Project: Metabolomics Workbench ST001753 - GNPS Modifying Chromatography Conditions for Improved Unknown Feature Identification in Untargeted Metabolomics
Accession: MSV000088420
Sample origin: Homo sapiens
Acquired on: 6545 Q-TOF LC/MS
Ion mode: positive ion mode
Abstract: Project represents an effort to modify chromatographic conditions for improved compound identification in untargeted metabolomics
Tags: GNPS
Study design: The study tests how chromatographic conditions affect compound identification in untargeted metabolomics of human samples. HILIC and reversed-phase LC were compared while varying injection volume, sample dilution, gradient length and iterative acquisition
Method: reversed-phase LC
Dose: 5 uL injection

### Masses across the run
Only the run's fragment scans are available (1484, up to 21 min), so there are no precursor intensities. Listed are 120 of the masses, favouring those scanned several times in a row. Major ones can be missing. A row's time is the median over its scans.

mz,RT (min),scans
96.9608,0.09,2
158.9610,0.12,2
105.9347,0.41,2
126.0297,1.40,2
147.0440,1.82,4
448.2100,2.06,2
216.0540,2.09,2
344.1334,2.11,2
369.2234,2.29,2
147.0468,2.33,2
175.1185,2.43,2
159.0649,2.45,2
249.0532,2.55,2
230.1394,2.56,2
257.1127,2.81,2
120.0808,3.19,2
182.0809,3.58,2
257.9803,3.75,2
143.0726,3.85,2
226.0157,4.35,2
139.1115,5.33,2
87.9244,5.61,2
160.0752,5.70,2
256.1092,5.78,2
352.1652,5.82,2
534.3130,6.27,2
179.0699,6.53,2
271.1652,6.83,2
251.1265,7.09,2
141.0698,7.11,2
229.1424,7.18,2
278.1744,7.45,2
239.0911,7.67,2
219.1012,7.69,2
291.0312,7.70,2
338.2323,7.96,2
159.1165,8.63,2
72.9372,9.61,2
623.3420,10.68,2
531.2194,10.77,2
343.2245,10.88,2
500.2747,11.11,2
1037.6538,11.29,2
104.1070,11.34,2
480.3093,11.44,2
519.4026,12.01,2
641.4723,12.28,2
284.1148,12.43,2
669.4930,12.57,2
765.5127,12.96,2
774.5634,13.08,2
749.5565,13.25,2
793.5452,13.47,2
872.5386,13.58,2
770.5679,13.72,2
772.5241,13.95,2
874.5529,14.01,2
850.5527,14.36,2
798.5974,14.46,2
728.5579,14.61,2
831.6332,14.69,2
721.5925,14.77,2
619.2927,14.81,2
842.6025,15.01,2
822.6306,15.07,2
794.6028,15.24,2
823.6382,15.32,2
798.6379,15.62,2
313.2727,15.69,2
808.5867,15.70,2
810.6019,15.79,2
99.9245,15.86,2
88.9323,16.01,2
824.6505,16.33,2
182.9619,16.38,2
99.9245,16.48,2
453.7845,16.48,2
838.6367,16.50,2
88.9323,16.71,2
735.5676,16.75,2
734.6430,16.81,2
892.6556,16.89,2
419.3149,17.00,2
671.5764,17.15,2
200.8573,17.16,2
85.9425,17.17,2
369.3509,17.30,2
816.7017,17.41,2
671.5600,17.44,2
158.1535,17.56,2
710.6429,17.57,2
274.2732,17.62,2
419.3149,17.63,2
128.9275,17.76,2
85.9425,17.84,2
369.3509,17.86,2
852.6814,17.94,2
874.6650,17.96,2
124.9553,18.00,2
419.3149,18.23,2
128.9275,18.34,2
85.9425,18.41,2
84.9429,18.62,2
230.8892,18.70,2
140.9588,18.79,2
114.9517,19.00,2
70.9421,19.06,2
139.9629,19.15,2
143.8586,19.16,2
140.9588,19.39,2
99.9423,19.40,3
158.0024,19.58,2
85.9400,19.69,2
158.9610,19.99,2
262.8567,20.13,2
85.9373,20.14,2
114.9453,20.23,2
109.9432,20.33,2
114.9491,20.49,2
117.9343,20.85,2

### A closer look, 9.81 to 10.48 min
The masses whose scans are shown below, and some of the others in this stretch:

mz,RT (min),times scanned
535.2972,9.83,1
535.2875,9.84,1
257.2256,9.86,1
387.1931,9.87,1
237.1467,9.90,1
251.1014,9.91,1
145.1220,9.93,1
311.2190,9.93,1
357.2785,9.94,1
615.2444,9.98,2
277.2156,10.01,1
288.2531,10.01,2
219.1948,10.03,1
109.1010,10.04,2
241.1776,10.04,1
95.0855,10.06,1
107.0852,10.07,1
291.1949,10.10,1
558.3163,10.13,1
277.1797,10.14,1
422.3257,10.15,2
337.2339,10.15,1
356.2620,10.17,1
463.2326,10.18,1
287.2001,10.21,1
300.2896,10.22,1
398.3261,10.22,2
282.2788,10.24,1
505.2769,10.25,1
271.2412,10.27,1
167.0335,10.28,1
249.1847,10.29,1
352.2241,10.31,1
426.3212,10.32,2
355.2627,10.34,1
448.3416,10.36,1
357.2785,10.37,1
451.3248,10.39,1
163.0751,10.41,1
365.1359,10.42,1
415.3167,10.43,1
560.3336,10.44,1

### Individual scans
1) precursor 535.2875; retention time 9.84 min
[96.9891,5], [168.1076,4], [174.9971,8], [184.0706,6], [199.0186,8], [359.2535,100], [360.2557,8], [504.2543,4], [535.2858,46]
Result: Ion formula probably C27H44NaO9+. Estimated probability 0.83.
Peaks:
- 535.2858 C27H44NaO9+ precursor
- 359.2535 C21H36NaO3+
- 96.9891 C2H2NaO3+

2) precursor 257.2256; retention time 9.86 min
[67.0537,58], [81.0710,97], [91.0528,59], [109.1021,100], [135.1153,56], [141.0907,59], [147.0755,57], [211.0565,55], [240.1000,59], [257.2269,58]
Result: Fragments with one fitting formula: 67.0537 C5H7+. Formula: undetermined. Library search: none.

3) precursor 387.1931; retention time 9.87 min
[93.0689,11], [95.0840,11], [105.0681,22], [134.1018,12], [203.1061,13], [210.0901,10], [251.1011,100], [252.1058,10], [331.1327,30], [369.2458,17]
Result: Fragments with one fitting formula: 93.0689 C7H9+. Formula: undetermined. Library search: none.

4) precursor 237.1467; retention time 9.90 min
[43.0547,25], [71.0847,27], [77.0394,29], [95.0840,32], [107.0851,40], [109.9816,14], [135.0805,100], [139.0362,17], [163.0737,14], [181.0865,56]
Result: Fragments with one fitting formula: 135.0805 C9H11O+, 107.0851 C8H11+, 71.0847 C5H11+, 43.0547 C3H7+. Formula: undetermined. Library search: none.

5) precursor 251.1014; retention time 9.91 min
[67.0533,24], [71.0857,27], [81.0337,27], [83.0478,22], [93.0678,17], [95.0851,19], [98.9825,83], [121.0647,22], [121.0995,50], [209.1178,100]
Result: Fragments with one fitting formula: 121.0647 C8H9O+, 95.0851 C7H11+, 81.0337 C5H5O+, 71.0857 C5H11+, 67.0533 C5H7+. Formula: undetermined. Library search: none.

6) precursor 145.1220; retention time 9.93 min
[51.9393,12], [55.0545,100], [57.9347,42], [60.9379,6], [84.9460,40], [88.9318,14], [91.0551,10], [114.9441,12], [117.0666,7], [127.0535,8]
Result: Ion formula C8H17O2+; adduct and structure open. Some main peaks are unassigned, so the spectrum may be mixed.

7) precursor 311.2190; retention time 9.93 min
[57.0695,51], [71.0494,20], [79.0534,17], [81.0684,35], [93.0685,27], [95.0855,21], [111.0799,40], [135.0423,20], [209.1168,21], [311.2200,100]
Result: Ion formula probably C16H32NaO4+. Another ion of the same compound would help confirm this.

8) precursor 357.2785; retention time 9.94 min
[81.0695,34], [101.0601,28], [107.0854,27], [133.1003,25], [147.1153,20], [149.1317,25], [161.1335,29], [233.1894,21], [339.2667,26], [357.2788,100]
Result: Ion formula C24H37O2+; adduct and structure open.

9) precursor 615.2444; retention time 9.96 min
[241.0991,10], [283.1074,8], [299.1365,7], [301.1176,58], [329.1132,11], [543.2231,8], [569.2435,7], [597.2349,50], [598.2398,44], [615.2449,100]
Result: C33H35N4O8+; most likely C33H34N4O8 as [M+H]+. No structure assigned. Estimated probability 0.88.
Peaks:
- 615.2449 C33H35N4O8+ precursor
- 598.2398 C33H34N4O7+•
- 597.2349 C33H33N4O7+ (H2O lost)
- 543.2231 C30H31N4O6+ (C3H4O2 lost)
- 329.1132 C17H17N2O5+
- 301.1176 C16H17N2O4+
- 299.1365 C14H21NO6+•
- 283.1074 C16H15N2O3+

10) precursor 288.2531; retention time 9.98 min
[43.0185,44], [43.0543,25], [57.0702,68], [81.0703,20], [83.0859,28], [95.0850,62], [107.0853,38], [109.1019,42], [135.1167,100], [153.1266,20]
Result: C16H34NO3+; most likely C16H30O3 as [M+NH4]+. No structure assigned. Estimated probability 0.87.
Peaks:
- 153.1266 C10H17O+
- 135.1167 C10H15+
- 109.1019 C8H13+
- 107.0853 C8H11+
- 95.0850 C7H11+
- 83.0859 C6H11+
- 81.0703 C6H9+
- 57.0702 C4H9+
- 43.0543 C3H7+
- 43.0185 C2H3O+
Candidates for C16H30O3 [M+NH4]+, with the chance of each:
- 0.18 7-(2-hydroxyethoxy)-2,4,7,9-tetramethyldec-5-yn-4-ol, CC(C)CC(C)(O)C#CC(C)(CC(C)C)OCCO
- 0.82 something else

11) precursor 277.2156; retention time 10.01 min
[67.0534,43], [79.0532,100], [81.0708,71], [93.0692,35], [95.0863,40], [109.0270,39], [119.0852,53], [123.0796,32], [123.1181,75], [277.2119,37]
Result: Ion formula C18H29O2+; adduct and structure open. Estimated probability 1.00.
Peaks:
- 123.0796 C8H11O+
- 119.0852 C9H11+
- 95.0863 C7H11+
- 93.0692 C7H9+
- 79.0532 C6H7+
- 67.0534 C5H7+
Candidates for C18H28O2 [M+H]+, with the chance of each:
- 0.07 Bolandiol, CC12CCC3C4CCC(O)C=C4CCC3C1CCC2O
- 0.93 something else

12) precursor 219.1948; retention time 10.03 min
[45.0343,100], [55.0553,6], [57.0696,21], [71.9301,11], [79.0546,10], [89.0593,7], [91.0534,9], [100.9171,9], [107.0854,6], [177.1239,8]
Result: C12H27O3+; most likely C12H26O3 as [M+H]+. No structure assigned. Another ion of the same compound would help confirm this. Estimated probability 0.72.
Peaks:
- 107.0854 C8H11+
- 79.0546 C6H7+
- 57.0696 C4H9+
- 45.0343 C2H5O+

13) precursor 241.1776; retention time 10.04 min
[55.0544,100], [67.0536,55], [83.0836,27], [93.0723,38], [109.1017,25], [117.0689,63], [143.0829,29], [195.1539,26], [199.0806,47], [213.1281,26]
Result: Comes out with scan 12, and the two masses fit one molecule, C12H26O3, as [M+H]+ there and [M+Na]+ here. So this ion is probably C12H26NaO3+.

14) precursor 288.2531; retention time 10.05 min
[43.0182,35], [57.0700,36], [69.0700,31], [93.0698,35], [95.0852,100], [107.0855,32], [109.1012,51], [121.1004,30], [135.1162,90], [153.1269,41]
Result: C16H34NO3+; most likely C16H30O3 as [M+NH4]+. No structure assigned. Estimated probability 0.89.
Peaks:
- 153.1269 C10H17O+
- 135.1162 C10H15+
- 121.1004 C9H13+
- 109.1012 C8H13+
- 107.0855 C8H11+
- 95.0852 C7H11+
- 93.0698 C7H9+
- 69.0700 C5H9+
- 57.0700 C4H9+
- 43.0182 C2H3O+
Candidates for C16H30O3 [M+NH4]+, with the chance of each:
- 0.18 7-(2-hydroxyethoxy)-2,4,7,9-tetramethyldec-5-yn-4-ol, CC(C)CC(C)(O)C#CC(C)(CC(C)C)OCCO
- 0.82 something else

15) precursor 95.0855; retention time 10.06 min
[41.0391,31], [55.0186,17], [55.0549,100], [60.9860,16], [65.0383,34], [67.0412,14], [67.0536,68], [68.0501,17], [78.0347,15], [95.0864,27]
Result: Ion formula C7H11+; adduct and structure open. Possibly formed in the source. Estimated probability 0.95.
Peaks:
- 95.0864 C7H11+ precursor
- 67.0536 C5H7+ (C2H4 lost)
- 65.0383 C5H5+ (C2H6 lost)
- 55.0549 C4H7+ (C3H4 lost)
- 41.0391 C3H5+ (C4H6 lost)

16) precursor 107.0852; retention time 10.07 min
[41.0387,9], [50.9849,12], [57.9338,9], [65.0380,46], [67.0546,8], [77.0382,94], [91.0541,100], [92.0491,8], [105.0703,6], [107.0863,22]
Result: Ion formula C8H11+; adduct and structure open. Estimated probability 1.00.
Peaks:
- 107.0863 C8H11+ precursor
- 91.0541 C7H7+ (CH4 lost)
- 77.0382 C6H5+ (C2H6 lost)
- 67.0546 C5H7+ (C3H4 lost)
- 65.0380 C5H5+ (C3H6 lost)
- 41.0387 C3H5+ (C5H6 lost)

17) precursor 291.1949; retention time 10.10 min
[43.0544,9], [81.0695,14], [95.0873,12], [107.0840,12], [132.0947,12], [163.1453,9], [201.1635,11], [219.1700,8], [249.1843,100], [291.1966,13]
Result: C18H27O3+; most likely C18H26O3 as [M+H]+. No structure assigned. Estimated probability 0.87.
Peaks:
- 291.1966 C18H27O3+ precursor
- 249.1843 C16H25O2+ (C2H2O lost)
- 201.1635 C15H21+ (C3H6O3 lost)
- 81.0695 C6H9+
- 43.0544 C3H7+
Candidates for C18H26O3 [M+H]+, with the chance of each:
- 0.47 Inocoterone acetate, CCC1=C2CCC3(C)C(OC(C)=O)CCC3C2CCC1=O
- 0.08 CCCC1=C2CCC3C(OC(C)=O)CCC3C2CCC1=O
- 0.04 COc1cc(C)c(OC(C)=O)c2c1C(C)CCC2C(C)C
- 0.41 something else

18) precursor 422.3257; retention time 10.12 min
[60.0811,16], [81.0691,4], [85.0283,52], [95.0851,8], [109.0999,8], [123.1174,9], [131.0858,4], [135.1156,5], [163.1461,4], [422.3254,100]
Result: acylcarnitine; CAR 18:3; C25H43NO4; [M+H]+.
Peaks:
- 422.3254 C25H44NO4+ precursor
- 135.1156 C10H15+
- 131.0858 C10H11+
- 123.1174 C9H15+
- 95.0851 C7H11+
- 85.0283 C4H5O2+
- 81.0691 C6H9+
- 60.0811 C3H10N+

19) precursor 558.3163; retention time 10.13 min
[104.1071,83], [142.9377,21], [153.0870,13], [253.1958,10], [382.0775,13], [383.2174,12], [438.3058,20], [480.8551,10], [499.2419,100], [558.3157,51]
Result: Tentatively the lipid PC 18:1 (C26H50NO8P, [M+Na]+). Estimated probability 0.58.
Peaks:
- 558.3157 C26H50NNaO8P+ precursor
- 499.2419 C23H41NaO8P+ (C3H9N lost)
- 383.2174 C17H36O7P+
- 253.1958 C19H25+
- 104.1071 C5H14NO+

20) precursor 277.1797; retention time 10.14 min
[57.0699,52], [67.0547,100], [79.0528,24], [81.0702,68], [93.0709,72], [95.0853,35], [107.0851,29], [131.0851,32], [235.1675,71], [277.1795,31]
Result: Ion formula C17H25O3+; adduct and structure open. Estimated probability 0.99.
Peaks:
- 277.1795 C17H25O3+ precursor
- 235.1675 C15H23O2+ (C2H2O lost)
- 131.0851 C10H11+
- 107.0851 C8H11+
- 95.0853 C7H11+
- 81.0702 C6H9+
- 67.0547 C5H7+
- 57.0699 C4H9+

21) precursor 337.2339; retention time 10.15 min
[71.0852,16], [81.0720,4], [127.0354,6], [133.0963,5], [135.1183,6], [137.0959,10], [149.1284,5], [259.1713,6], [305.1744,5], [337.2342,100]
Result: Ion formula probably C18H34NaO4+. This spectrum alone may not be enough to confirm it.

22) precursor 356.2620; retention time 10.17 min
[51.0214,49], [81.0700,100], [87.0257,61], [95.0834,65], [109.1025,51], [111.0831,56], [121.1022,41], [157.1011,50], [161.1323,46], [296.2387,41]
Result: Fragments with one fitting formula: 81.0700 C6H9+. Formula: undetermined. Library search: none.

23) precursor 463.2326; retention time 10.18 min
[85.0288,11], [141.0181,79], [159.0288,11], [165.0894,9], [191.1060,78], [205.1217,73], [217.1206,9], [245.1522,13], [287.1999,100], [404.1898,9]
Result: Ion formula C25H35O8+; adduct and structure open. Estimated probability 0.98.
Peaks:
- 287.1999 C19H27O2+
- 245.1522 C16H21O2+
- 205.1217 C13H17O2+
- 191.1060 C12H15O2+
- 159.0288 C6H7O5+
- 141.0181 C6H5O4+
- 85.0288 C4H5O2+

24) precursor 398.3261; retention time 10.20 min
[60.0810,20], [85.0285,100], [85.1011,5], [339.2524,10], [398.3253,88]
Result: [M+H]+ of CAR 16:1, C23H43NO4 (rule-based lipid annotation).
Peaks:
- 398.3253 C23H44NO4+ precursor
- 339.2524 C20H35O4+ (C3H9N lost)
- 85.1011 C6H13+
- 85.0285 C4H5O2+
- 60.0810 C3H10N+

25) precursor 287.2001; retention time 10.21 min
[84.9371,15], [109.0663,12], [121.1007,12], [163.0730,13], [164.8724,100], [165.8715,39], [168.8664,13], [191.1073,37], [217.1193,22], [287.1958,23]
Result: Ion formula probably C19H27O2+. Some main peaks are unassigned, so the spectrum may be mixed.

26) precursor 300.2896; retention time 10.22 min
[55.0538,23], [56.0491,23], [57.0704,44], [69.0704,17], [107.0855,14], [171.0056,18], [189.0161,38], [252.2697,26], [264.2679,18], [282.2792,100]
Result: Ion formula C18H38NO2+; adduct and structure open. Estimated probability 1.00.
Peaks:
- 282.2792 C18H36NO+ (H2O lost)
- 264.2679 C18H34N+ (2 H2O lost)
- 107.0855 C8H11+
- 69.0704 C5H9+
- 57.0704 C4H9+
- 56.0491 C3H6N+
- 55.0538 C4H7+

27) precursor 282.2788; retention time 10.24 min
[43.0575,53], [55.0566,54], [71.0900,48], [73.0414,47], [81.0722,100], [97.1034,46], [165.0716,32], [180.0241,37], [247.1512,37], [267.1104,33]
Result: Ion formula probably C18H36NO+. Some main peaks are unassigned, so the spectrum may be mixed.

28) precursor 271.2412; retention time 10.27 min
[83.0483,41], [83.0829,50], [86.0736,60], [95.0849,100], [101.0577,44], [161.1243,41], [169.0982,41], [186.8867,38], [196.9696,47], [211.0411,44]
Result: Ion formula probably C20H31+. Some main peaks are unassigned, so the spectrum may be mixed.

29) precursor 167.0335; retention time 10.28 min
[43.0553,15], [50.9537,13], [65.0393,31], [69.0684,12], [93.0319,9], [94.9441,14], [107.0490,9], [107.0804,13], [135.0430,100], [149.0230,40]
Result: C8H7O4+; most likely C8H6O4 as [M+H]+. No structure assigned.

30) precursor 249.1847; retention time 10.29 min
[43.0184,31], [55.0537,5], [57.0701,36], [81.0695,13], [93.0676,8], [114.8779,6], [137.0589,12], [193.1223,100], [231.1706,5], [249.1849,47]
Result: [M+H]+ of C16H24O2, probably 3',5'-Bis(tert-butyl)-4'-hydroxyacetophenone, CC(=O)c1cc(C(C)(C)C)c(O)c(C(C)(C)C)c1. Estimated probability 0.77.
Peaks:
- 249.1849 C16H25O2+ precursor
- 193.1223 C12H17O2+ (piece *c1cc(C(C)=O)cc(C(C)(C)C)c1O)
- 137.0589 C8H9O2+
- 81.0695 C6H9+
- 57.0701 C4H9+ (piece *C(C)(C)C)
- 55.0537 C4H7+
- 43.0184 C2H3O+
Candidates for C16H24O2 [M+H]+, with the chance of each:
- 0.77 3',5'-Bis(tert-butyl)-4'-hydroxyacetophenone, CC(=O)c1cc(C(C)(C)C)c(O)c(C(C)(C)C)c1
- 0.03 1-(2,3-ditert-butyl-4-hydroxyphenyl)ethanone, CC(=O)c1ccc(O)c(C(C)(C)C)c1C(C)(C)C
- 0.20 something else

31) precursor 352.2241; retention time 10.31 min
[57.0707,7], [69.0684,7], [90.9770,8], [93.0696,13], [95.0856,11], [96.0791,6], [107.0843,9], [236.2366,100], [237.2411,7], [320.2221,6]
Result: Ion formula probably C16H35NO5P+.

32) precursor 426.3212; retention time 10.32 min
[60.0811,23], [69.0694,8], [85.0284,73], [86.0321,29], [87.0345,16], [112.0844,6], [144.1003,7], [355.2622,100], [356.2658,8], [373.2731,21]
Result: Fragments are those of a acylcarnitine. Mass fits CAR 17:2;O, C24H43NO5, as [M+H]+. Only the carbons, unsaturation and extra oxygens of the chain are known.
Peaks:
- 373.2731 C24H37O3+ (2 H2O + NH3 lost)
- 355.2622 C24H35O2+
- 85.0284 C4H5O2+
- 69.0694 C5H9+
- 60.0811 C3H10N+

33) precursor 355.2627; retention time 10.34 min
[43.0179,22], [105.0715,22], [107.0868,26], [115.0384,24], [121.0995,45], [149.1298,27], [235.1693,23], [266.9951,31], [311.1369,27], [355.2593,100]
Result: Fragments with one fitting formula: 115.0384 C5H7O3+, 43.0179 C2H3O+. Formula: undetermined. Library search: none.

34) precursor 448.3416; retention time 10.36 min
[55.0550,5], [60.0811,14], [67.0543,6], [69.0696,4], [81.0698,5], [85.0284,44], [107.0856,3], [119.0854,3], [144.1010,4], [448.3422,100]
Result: Level 3: C27H45NO4 | [M+H]+ | CAR 20:4 or isomer. Belongs to acylcarnitine.
Peaks:
- 448.3422 C27H46NO4+ precursor
- 144.1010 C7H14NO2+
- 119.0854 C9H11+
- 107.0856 C8H11+
- 85.0284 C4H5O2+
- 81.0698 C6H9+
- 69.0696 C5H9+
- 67.0543 C5H7+
- 60.0811 C3H10N+
- 55.0550 C4H7+

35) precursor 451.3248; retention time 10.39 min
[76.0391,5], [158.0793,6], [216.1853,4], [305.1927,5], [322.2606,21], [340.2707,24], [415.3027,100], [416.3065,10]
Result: Mass differences fit 2 H2O to 415.3027. Fragments with one fitting formula: 76.0391 C2H6NO2+. Formula: undetermined. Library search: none.

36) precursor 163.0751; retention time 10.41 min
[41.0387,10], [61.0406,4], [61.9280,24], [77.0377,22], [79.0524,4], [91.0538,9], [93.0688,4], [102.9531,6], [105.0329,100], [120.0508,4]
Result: Ranked ion formulas (unconfirmed): C10H11O2+, score 0.88. If C10H11O2+: assigned ions: 105.0329 C7H5O+, 93.0688 C7H9+, 91.0538 C7H7+, 77.0377 C6H5+, 41.0387 C3H5+. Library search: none.

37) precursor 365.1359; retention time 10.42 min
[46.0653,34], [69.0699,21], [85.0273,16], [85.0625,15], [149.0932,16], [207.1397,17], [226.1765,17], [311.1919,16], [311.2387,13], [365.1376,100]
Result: Fragments with one fitting formula: 69.0699 C5H9+, 46.0653 C2H8N+. Formula: undetermined. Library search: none.

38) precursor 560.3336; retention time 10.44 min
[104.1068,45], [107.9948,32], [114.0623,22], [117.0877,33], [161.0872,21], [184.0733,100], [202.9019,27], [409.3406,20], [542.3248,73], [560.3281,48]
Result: Ion formula probably C28H51NO8P+.

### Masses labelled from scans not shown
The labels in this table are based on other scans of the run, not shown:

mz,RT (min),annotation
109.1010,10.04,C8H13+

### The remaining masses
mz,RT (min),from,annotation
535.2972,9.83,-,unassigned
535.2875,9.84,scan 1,tentatively C27H44NaO9+
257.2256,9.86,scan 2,unassigned
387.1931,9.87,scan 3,unassigned
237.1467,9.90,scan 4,unassigned
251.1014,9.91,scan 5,unassigned
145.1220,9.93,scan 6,probably C8H17O2+ (the spectrum may be mixed)
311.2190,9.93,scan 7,tentatively C16H32NaO4+
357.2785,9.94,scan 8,probably C24H37O2+
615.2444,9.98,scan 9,probably C33H34N4O8 [M+H]+
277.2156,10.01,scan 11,C18H29O2+
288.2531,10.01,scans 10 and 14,probably C16H30O3 [M+NH4]+
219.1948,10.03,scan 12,probably C12H26O3 [M+H]+
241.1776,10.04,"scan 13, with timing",probably [M+Na]+ of the molecule that gives 219.1948 (C12H26O3)
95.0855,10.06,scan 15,probably C7H11+
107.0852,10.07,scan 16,C8H11+
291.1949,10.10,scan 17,probably C18H26O3 [M+H]+
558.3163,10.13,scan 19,"tentatively PC 18:1, C26H50NO8P [M+Na]+"
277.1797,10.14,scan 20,C17H25O3+
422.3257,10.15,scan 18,"CAR 18:3, C25H43NO4 [M+H]+"
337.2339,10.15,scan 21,tentatively C18H34NaO4+
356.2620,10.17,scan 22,unassigned
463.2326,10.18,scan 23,C25H35O8+
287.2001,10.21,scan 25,tentatively C19H27O2+ (the spectrum may be mixed)
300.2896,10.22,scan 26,C18H38NO2+
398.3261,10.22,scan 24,"CAR 16:1, C23H43NO4 [M+H]+"
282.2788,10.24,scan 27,tentatively C18H36NO+ (the spectrum may be mixed)
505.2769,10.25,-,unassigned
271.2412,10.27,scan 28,tentatively C20H31+ (the spectrum may be mixed)
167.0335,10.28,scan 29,probably C8H6O4 [M+H]+
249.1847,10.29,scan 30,"likely 3',5'-Bis(tert-butyl)-4'-hydroxyacetophenone, C16H24O2 [M+H]+, usually a lab contaminant"
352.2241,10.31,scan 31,tentatively C16H35NO5P+
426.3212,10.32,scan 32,"CAR 17:2;O, C24H43NO5 [M+H]+"
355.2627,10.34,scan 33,unassigned
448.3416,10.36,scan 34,"tentatively CAR 20:4 or an isomer, C27H45NO4 [M+H]+"
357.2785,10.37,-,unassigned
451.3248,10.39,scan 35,unassigned
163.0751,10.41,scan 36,unassigned
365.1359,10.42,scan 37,unassigned
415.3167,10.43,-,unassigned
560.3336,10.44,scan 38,tentatively C28H51NO8P+

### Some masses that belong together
- At 10.03 min, 2 masses probably come from one molecule, C12H26O3: 219.1948 [M+H]+ and 241.1776 [M+Na]+.